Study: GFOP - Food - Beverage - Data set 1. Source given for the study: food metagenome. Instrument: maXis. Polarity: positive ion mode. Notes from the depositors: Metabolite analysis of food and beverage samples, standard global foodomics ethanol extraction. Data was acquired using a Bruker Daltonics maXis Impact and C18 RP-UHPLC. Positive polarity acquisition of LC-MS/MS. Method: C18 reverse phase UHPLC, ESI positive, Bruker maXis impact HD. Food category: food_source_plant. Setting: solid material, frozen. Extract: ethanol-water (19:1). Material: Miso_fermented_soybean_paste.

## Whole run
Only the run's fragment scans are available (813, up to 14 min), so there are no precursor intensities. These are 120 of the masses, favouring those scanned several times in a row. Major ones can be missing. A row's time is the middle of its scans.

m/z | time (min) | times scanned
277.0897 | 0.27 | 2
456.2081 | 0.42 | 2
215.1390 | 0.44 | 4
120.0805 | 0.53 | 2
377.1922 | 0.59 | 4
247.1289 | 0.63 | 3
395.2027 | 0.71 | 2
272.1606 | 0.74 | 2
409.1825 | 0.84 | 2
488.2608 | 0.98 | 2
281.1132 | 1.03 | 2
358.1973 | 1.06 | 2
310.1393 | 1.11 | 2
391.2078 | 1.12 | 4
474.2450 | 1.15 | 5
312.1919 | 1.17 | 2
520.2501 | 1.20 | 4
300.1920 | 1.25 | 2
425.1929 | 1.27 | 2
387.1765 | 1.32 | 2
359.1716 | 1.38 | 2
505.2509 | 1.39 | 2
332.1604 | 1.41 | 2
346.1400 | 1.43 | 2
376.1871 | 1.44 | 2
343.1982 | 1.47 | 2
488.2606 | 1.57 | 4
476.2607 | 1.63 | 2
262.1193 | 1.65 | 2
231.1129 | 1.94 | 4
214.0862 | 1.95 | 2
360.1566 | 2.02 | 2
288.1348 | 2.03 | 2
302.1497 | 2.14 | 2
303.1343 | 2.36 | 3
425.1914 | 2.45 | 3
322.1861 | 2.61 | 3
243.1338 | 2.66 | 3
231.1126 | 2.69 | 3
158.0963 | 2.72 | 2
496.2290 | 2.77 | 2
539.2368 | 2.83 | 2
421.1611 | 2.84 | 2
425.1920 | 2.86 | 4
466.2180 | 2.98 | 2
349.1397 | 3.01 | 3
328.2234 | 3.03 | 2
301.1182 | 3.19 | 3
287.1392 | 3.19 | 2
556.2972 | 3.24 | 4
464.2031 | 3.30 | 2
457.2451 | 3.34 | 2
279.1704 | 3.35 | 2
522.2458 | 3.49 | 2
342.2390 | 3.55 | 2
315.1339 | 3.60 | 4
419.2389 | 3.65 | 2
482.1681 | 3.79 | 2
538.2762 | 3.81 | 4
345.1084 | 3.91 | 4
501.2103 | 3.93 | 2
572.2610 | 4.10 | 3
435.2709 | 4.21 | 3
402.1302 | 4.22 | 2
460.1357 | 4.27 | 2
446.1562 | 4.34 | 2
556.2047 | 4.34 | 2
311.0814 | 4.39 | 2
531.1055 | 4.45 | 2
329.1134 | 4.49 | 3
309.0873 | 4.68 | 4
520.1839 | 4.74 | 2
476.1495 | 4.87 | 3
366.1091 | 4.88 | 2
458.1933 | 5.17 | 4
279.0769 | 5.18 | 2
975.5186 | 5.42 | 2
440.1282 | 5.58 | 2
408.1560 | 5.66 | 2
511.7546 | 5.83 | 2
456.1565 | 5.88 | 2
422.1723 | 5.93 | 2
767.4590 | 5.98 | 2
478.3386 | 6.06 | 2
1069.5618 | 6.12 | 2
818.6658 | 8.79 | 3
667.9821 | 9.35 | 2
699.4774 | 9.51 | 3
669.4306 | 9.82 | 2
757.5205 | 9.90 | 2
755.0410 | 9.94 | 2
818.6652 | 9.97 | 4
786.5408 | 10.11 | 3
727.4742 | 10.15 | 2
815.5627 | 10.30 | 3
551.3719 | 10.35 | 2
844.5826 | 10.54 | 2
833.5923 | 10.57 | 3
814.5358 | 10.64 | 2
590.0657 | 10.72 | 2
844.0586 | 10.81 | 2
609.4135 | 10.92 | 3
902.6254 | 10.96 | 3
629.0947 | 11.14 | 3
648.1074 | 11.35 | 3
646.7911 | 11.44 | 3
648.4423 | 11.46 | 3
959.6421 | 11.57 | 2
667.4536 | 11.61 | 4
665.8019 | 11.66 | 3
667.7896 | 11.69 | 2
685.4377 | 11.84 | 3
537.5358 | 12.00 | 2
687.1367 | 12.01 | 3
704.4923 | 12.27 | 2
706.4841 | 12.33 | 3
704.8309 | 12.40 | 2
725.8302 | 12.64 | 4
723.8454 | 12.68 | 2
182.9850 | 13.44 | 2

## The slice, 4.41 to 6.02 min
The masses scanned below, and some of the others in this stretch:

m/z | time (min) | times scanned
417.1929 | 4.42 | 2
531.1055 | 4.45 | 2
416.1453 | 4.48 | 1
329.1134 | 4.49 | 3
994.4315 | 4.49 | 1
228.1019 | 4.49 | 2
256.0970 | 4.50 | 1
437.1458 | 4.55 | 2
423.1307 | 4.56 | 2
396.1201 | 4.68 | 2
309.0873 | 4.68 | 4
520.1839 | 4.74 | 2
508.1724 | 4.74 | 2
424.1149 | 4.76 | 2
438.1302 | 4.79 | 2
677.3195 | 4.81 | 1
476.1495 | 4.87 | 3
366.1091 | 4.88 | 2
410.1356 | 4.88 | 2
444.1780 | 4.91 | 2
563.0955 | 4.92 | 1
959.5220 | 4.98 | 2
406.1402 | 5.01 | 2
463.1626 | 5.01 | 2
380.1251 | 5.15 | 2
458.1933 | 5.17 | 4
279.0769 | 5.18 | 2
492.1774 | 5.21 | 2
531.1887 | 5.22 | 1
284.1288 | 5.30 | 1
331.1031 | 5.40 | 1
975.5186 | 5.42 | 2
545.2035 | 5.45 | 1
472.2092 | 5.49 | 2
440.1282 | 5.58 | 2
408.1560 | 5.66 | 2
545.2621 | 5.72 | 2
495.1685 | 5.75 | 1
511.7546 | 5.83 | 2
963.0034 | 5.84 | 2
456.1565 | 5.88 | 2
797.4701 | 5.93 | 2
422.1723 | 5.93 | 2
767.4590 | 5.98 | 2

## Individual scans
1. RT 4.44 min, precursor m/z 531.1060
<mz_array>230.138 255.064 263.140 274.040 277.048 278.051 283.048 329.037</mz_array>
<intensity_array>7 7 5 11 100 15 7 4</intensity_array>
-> Best ion formula, uncertain: C30H20NaO8+.
Peaks: m/z 255.064 C15H11O4+; m/z 277.048 C15H10NaO4+

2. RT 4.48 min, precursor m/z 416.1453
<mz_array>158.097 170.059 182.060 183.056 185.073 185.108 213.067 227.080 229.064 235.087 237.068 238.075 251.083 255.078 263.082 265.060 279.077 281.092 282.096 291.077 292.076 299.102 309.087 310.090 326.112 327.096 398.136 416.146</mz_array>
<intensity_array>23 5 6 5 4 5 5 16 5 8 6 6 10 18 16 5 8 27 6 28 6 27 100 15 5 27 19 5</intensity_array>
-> C20H22N3O7+; most likely C20H21N3O7 as [M+H]+. No structure assigned.
Peaks: m/z 158.097 C11H12N+; m/z 170.059 C11H8NO+; m/z 182.060 C12H8NO+; m/z 185.108 C12H13N2+; m/z 227.080 C13H11N2O2+ (loss of C7H11NO5); m/z 235.087 C15H11N2O+ (loss of C5H11NO6); m/z 255.078 C17H9N3+•; m/z 265.060 C15H9N2O3+ (loss of C5H13NO4); m/z 279.077 C16H11N2O3+ (loss of C4H11NO4); m/z 281.092 C16H13N2O3+ (loss of C4H9NO4); m/z 291.077 C17H11N2O3+; m/z 299.102 C16H15N2O4+ (loss of C4H7NO3); m/z 309.087 C17H13N2O4+ (loss of C3H9NO3); m/z 327.096 C17H15N2O5+ (loss of C3H7NO2); m/z 416.146 precursor

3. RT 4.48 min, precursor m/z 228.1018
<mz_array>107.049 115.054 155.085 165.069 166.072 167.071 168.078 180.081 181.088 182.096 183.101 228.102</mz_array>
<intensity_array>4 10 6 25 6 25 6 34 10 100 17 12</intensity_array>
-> Best ion formula, uncertain: C14H14NO2+. Another ion of the same compound would help confirm this.
Peaks: m/z 107.049 C7H7O+ (loss of C7H7NO); m/z 115.054 C9H7+ (loss of C5H7NO2); m/z 155.085 C12H11+ (loss of C2H3NO2); m/z 180.081 C13H10N+ (loss of CH4O2); m/z 182.096 C13H12N+ (loss of CH2O2); m/z 228.102 precursor

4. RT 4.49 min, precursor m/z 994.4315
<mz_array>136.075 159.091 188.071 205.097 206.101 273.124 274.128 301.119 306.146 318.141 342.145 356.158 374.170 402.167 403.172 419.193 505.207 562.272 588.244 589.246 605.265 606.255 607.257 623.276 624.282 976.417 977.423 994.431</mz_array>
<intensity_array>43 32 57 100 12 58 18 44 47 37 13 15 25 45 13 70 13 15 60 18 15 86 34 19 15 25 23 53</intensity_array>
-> By mass alone: 159.091 C10H11N2+, 136.075 C8H10NO+. Commonly read as 159.091 (tryptophan immonium), 136.075 (tyrosine immonium), though other structures fit.

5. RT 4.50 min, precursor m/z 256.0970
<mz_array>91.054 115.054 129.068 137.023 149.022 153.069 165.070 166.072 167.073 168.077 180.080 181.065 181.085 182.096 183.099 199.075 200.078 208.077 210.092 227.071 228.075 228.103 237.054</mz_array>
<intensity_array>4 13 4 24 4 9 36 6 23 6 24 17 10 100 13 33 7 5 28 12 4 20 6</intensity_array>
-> Tentatively O=Cc1ccc2n1C(Cc1ccccc1)C(=O)OC2 (C15H13NO3, [M+H]+).
Peaks: m/z 91.054 C7H7+ (loss of C8H7NO3); m/z 115.054 C9H7+ (loss of C6H7NO3); m/z 137.023 C7H5O3+ (loss of C8H9N); m/z 153.069 C12H9+ (loss of C3H5NO3); m/z 165.070 C13H9+ (loss of C2H5NO3); m/z 167.073 C12H9N+•; m/z 180.080 C13H10N+ (loss of C2H4O3); m/z 181.065 C13H9O+ (loss of C2H5NO2); m/z 182.096 C13H12N+ (loss of C2H2O3); m/z 199.075 C13H11O2+ (loss of C2H3NO); m/z 210.092 C14H12NO+ (loss of CH2O2); m/z 227.071 C14H11O3+ (loss of CH3N)
Chance of each structure for C15H13NO3 [M+H]+: O=Cc1ccc2n1C(Cc1ccccc1)C(=O)OC2 59%; O=C(O)Cc1cc2c([nH]1)C(=O)c1ccccc1CC2 4%; none of these 37%

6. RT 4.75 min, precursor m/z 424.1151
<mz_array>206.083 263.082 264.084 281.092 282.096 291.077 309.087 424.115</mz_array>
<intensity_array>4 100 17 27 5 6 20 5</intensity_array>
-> C21H18N3O7+; most likely C21H17N3O7 as [M+H]+. No structure assigned.
Peaks: m/z 263.082 C16H11N2O2+ (loss of C5H7NO5); m/z 281.092 C16H13N2O3+ (loss of C5H5NO4); m/z 291.077 C17H11N2O3+ (loss of C4H7NO4); m/z 309.087 C17H13N2O4+ (loss of C4H5NO3); m/z 424.115 precursor
Chance of each structure for C21H17N3O7 [M+H]+: O=C(O)CC(NC(=O)c1cc2c([nH]c3ccccc32)c(-c2ccc(CO)o2)n1)C(=O)O (in silico) 17%; none of these 83%

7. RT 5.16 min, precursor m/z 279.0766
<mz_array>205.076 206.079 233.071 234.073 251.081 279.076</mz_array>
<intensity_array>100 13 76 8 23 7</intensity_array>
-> C16H11N2O3+; most likely C16H10N2O3 as [M+H]+. No structure assigned.
Peaks: m/z 205.076 C14H9N2+ (loss of C2H2O3); m/z 233.071 C15H9N2O+ (loss of CH2O2); m/z 251.081 C15H11N2O2+ (loss of CO); m/z 279.076 precursor
Chance of each structure for C16H10N2O3 [M+H]+: 1-(furan-3-yl)-9H-pyrido[3,4-b]indole-3-carboxylic acid, O=C(O)c1cc2c([nH]c3ccccc32)c(-c2ccoc2)n1 17%; Dehydroxymethylflazine, O=C(O)c1cc2c([nH]c3ccccc32)c(-c2ccco2)n1 15%; none of these 68%

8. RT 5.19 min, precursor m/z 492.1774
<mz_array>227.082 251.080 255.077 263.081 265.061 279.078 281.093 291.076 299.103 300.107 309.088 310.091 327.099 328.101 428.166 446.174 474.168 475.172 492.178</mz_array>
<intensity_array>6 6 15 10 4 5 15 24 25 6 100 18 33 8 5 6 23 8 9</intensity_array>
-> C26H26N3O7+; most likely C26H25N3O7 as [M+H]+. No structure assigned. Class: Carboxylic acids and derivatives.
Peaks: m/z 227.082 C13H11N2O2+; m/z 255.077 C14H11N2O3+; m/z 263.081 C16H11N2O2+; m/z 265.061 C15H9N2O3+; m/z 291.076 C17H11N2O3+; m/z 309.088 C17H13N2O4+ (loss of C9H13NO3); m/z 492.178 precursor

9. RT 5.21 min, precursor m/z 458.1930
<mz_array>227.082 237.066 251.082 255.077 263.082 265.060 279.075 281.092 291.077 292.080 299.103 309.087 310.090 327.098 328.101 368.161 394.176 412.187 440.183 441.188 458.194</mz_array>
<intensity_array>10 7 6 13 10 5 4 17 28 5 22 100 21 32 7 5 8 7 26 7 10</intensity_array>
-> C23H28N3O7+; most likely C23H27N3O7 as [M+H]+. No structure assigned.
Peaks: m/z 227.082 C13H11N2O2+; m/z 237.066 C14H9N2O2+; m/z 251.082 C15H11N2O2+; m/z 255.077 C14H11N2O3+; m/z 265.060 C15H9N2O3+ (loss of C8H19NO4); m/z 281.092 C16H13N2O3+ (loss of C7H15NO4); m/z 299.103 C16H15N2O4+ (loss of C7H13NO3); m/z 309.087 C17H13N2O4+ (loss of C6H15NO3); m/z 394.176 C22H24N3O4+ (loss of CH2O2 + H2O); m/z 412.187 C22H26N3O5+ (loss of CH2O2); m/z 458.194 precursor

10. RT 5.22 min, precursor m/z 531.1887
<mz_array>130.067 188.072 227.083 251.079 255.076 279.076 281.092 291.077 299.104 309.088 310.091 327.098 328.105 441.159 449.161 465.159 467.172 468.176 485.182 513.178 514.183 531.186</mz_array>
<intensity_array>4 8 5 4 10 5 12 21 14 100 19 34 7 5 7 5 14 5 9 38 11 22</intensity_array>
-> C28H27N4O7+; most likely C28H26N4O7 as [M+H]+. No structure assigned.
Peaks: m/z 255.076 C14H11N2O3+; m/z 279.076 C16H11N2O3+; m/z 281.092 C16H13N2O3+; m/z 299.104 C19H13N3O+•; m/z 309.088 C17H13N2O4+; m/z 449.161 C27H21N4O3+; m/z 467.172 C27H23N4O4+ (loss of CH2O2 + H2O); m/z 485.182 C27H25N4O5+ (loss of CH2O2); m/z 531.186 precursor

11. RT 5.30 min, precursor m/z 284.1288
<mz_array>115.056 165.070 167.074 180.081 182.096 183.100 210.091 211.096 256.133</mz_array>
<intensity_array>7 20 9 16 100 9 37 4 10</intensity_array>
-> C17H18NO3+; most likely C17H17NO3 as [M+H]+. No structure assigned.
Peaks: m/z 165.070 C13H9+ (loss of C4H9NO3); m/z 180.081 C13H10N+ (loss of C4H8O3); m/z 182.096 C13H12N+ (loss of C4H6O3); m/z 210.091 C14H12NO+ (loss of C3H6O2); m/z 256.133 C16H18NO2+ (loss of CO)

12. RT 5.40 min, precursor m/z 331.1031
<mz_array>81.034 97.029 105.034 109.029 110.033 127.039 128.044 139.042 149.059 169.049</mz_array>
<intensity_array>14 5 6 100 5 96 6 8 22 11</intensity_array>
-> The ion is C14H19O9+. Class: Carboxylic acids and derivatives.
Peaks: m/z 81.034 C5H5O+; m/z 97.029 C5H5O2+; m/z 105.034 C7H5O+; m/z 109.029 C6H5O2+; m/z 127.039 C6H7O3+; m/z 149.059 C9H9O2+ (loss of C5H10O7); m/z 169.049 C8H9O4+ (loss of C6H10O5)
Chance of each structure for C14H20O10 [M+H-H2O]+: CC(=O)OCC1OC(O)C(OC(C)=O)C(OC(C)=O)C1OC(C)=O 18%; none of these 82%

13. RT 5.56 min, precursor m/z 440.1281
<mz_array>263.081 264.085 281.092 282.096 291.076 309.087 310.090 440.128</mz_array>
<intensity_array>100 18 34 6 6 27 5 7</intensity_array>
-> C22H22N3O5S+; most likely C22H21N3O5S as [M+H]+. No structure assigned.
Peaks: m/z 263.081 C16H11N2O2+ (loss of C6H11NO3S); m/z 281.092 C16H13N2O3+ (loss of C6H9NO2S); m/z 291.076 C17H11N2O3+ (loss of C5H11NO2S); m/z 309.087 C17H13N2O4+ (loss of C5H9NOS); m/z 440.128 precursor
Chance of each structure for C22H21N3O5S [M+H]+: CSCCC(NC(=O)c1cc2c([nH]c3ccccc32)c(-c2ccc(CO)o2)n1)C(=O)O (in silico) 22%; none of these 78%

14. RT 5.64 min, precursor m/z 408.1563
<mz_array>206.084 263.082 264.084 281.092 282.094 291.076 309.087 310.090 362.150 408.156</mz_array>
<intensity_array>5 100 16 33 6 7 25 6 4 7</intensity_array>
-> C22H22N3O5+; most likely C22H21N3O5 as [M+H]+. No structure assigned.
Peaks: m/z 263.082 C16H11N2O2+ (loss of C6H11NO3); m/z 281.092 C16H13N2O3+ (loss of C6H9NO2); m/z 291.076 C17H11N2O3+ (loss of C5H11NO2); m/z 309.087 C17H13N2O4+ (loss of C5H9NO); m/z 362.150 C21H20N3O3+ (loss of CH2O2); m/z 408.156 precursor
Chance of each structure for C22H21N3O5 [M+H]+: CC(C)C(NC(=O)c1cc2c([nH]c3ccccc32)c(-c2ccc(CO)o2)n1)C(=O)O (in silico) 23%; none of these 77%

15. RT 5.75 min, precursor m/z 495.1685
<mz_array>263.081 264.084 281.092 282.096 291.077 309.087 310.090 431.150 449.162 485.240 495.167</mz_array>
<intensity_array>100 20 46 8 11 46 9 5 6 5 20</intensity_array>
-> C28H23N4O5+; most likely C28H22N4O5 as [M+H]+. No structure assigned.
Peaks: m/z 263.081 C16H11N2O2+; m/z 281.092 C16H13N2O3+; m/z 291.077 C17H11N2O3+; m/z 309.087 C17H13N2O4+ (loss of C11H10N2O); m/z 431.150 C27H19N4O2+ (loss of CH2O2 + H2O); m/z 495.167 precursor
Chance of each structure for C28H22N4O5 [M+H]+: O=C(NC(Cc1c[nH]c2ccccc12)C(=O)O)c1cc2c([nH]c3ccccc32)c(-c2ccc(CO)o2)n1 (in silico) 19%; none of these 81%

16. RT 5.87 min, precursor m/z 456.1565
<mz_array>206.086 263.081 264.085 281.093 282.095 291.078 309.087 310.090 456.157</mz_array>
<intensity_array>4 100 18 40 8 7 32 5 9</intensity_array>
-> C26H22N3O5+; most likely C26H21N3O5 as [M+H]+. No structure assigned.
Peaks: m/z 263.081 C16H11N2O2+ (loss of C10H11NO3); m/z 309.087 C17H13N2O4+ (loss of C9H9NO); m/z 456.157 precursor
Chance of each structure for C26H21N3O5 [M+H]+: O=C(NC(Cc1ccccc1)C(=O)O)c1cc2c([nH]c3ccccc32)c(-c2ccc(CO)o2)n1 (in silico) 21%; none of these 79%

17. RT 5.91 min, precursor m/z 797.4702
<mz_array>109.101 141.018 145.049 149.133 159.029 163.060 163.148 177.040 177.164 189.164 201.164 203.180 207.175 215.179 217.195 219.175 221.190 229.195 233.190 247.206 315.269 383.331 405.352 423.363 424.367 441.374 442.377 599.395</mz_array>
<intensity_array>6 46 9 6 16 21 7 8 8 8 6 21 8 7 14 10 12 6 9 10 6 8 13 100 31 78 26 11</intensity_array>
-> The ion is C42H69O14+.

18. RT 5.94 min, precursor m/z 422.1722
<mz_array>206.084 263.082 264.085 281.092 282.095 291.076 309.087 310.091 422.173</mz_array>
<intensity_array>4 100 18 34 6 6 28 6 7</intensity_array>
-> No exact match. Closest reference: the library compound, CC(C)CC(NC(=O)c1cc(-c2ccccn2)nc2ccccc12)C(=O)O ([M+H]+ 364.1656), shifted by +58.0055 (+C2H2O2). Likely C23H23N3O5, observed as [M+H]+. Treat the relationship as a lead only.
Peaks: m/z 263.082 C16H11N2O2+ (loss of C7H13NO3); m/z 281.092 C16H13N2O3+ (loss of C7H11NO2); m/z 291.076 C17H11N2O3+ (loss of C6H13NO2); m/z 309.087 C17H13N2O4+ (loss of C6H11NO); m/z 422.173 precursor

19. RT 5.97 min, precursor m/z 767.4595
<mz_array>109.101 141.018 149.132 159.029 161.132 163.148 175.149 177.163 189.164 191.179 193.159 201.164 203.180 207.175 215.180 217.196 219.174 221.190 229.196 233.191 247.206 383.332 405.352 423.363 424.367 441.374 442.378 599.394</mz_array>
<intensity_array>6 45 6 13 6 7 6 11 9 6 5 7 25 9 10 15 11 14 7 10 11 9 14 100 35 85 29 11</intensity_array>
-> The ion is C41H67O13+.

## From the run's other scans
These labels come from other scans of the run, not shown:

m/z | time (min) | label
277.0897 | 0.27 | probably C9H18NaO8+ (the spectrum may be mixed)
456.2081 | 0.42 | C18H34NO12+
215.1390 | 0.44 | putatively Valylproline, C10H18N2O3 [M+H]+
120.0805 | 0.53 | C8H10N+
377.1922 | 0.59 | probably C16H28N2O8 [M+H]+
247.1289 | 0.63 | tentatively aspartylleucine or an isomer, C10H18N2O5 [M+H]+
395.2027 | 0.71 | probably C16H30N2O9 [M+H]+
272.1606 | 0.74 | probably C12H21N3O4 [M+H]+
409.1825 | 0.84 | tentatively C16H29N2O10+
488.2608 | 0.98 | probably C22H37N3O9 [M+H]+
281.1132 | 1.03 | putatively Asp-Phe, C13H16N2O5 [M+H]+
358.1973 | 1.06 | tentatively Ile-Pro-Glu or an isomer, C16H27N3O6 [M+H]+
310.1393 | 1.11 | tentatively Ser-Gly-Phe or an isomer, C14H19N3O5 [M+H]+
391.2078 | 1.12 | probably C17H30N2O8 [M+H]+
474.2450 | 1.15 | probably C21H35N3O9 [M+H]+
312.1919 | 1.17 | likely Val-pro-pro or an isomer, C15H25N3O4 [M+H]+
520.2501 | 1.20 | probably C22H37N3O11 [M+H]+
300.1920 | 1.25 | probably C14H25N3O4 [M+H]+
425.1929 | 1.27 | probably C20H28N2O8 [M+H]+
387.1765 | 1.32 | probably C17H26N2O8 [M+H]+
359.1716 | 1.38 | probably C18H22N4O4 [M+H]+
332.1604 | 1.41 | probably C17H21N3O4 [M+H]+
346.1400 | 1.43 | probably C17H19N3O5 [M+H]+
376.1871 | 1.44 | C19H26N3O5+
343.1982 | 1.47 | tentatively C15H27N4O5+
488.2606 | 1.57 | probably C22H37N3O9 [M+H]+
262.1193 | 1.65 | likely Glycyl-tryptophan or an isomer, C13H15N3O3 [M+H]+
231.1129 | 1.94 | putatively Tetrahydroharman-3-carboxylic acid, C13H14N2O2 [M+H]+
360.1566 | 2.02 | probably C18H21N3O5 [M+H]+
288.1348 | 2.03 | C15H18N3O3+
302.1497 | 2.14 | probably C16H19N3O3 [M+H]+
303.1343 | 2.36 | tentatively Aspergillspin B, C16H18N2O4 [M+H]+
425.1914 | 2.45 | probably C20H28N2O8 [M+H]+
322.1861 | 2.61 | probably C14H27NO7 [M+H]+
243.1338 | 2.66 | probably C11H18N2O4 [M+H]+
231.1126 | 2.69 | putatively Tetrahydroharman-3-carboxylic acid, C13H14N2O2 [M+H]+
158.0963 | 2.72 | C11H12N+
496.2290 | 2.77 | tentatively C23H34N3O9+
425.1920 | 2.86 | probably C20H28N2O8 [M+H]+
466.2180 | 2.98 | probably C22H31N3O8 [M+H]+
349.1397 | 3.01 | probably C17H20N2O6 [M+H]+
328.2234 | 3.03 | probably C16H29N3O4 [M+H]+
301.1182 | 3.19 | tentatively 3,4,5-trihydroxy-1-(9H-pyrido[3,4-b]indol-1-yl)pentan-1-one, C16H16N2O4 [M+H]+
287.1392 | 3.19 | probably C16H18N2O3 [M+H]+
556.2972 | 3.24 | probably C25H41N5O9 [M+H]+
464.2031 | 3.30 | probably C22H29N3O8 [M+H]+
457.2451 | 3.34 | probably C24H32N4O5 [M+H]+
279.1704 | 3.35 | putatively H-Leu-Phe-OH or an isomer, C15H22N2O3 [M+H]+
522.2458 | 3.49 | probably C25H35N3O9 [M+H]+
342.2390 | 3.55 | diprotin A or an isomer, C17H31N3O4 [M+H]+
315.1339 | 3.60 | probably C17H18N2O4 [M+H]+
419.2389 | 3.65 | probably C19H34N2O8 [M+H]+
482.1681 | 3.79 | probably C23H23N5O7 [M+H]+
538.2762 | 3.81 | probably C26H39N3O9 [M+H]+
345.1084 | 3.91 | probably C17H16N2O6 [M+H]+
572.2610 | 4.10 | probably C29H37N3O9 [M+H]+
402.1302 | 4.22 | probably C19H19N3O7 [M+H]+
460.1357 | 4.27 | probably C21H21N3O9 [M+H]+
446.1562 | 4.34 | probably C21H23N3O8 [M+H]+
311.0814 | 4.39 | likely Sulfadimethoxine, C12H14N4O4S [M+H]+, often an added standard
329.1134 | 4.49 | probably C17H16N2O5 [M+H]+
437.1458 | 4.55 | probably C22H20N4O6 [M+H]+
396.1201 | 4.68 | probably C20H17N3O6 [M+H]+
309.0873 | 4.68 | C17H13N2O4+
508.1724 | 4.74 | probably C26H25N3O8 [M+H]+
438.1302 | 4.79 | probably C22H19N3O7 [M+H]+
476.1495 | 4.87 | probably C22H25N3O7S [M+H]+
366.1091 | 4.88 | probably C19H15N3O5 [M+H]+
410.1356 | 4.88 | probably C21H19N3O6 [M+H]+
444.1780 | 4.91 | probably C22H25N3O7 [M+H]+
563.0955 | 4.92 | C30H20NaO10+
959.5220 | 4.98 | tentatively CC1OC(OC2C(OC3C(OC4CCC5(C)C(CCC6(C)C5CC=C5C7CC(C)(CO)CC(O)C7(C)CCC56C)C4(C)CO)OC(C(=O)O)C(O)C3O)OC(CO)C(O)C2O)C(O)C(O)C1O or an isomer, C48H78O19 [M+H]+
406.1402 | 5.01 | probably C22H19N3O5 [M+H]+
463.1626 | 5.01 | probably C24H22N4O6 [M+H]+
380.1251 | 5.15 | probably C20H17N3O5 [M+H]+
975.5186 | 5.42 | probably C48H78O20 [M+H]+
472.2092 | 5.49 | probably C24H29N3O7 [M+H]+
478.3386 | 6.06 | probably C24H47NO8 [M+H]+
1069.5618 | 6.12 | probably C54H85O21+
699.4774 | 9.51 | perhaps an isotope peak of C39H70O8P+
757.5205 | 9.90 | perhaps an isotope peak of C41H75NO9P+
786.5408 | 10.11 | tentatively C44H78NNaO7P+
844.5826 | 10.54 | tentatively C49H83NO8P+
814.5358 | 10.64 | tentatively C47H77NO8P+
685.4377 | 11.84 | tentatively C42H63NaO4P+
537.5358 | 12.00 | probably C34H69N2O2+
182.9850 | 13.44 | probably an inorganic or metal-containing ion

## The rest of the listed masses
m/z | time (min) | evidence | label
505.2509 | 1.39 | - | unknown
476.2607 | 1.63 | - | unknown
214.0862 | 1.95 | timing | probably [M+H-NH3]+ of the molecule that gives 231.1129 (putatively Tetrahydroharman-3-carboxylic acid)
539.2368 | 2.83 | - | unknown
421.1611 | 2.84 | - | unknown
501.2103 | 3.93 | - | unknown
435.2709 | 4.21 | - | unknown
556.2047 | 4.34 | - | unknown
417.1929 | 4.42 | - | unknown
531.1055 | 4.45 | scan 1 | tentatively C30H20NaO8+
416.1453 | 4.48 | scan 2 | probably C20H21N3O7 [M+H]+
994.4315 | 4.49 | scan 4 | unknown
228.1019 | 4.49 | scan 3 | tentatively C14H14NO2+
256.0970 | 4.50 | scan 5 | tentatively O=Cc1ccc2n1C(Cc1ccccc1)C(=O)OC2, C15H13NO3 [M+H]+
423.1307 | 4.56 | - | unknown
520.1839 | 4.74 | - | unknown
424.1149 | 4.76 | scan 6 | probably C21H17N3O7 [M+H]+
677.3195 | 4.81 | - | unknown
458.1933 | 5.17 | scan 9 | probably C23H27N3O7 [M+H]+
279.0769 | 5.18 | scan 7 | probably C16H10N2O3 [M+H]+
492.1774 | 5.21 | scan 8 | probably C26H25N3O7 [M+H]+
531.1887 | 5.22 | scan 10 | probably C28H26N4O7 [M+H]+
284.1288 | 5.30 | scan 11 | probably C17H17NO3 [M+H]+
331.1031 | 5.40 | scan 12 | C14H19O9+
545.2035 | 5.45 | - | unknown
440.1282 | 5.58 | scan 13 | probably C22H21N3O5S [M+H]+
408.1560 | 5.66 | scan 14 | probably C22H21N3O5 [M+H]+
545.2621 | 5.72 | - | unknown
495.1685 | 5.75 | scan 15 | probably C28H22N4O5 [M+H]+
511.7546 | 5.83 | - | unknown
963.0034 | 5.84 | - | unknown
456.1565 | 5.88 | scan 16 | probably C26H21N3O5 [M+H]+
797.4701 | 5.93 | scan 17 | probably C42H69O14+
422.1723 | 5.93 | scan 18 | probably C23H23N3O5 [M+H]+
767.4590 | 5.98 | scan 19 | probably C41H67O13+
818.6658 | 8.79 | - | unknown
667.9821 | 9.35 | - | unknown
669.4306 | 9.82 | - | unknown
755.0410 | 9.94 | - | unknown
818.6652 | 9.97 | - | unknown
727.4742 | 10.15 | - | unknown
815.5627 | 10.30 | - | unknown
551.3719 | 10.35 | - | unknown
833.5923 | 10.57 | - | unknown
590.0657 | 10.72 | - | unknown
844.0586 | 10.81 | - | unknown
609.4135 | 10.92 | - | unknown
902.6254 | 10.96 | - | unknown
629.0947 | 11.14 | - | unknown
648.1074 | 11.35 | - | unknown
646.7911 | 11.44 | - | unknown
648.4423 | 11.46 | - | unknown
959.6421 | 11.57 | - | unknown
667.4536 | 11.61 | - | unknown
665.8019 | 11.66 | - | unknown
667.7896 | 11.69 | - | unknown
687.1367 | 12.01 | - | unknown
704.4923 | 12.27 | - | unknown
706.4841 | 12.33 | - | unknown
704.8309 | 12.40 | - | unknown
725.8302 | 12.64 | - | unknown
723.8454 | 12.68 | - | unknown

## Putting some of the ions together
- At 1.94 min, 2 masses probably come from one molecule, putatively Tetrahydroharman-3-carboxylic acid (C13H14N2O2): 231.1129 [M+H]+ and 214.0862 [M+H-NH3]+.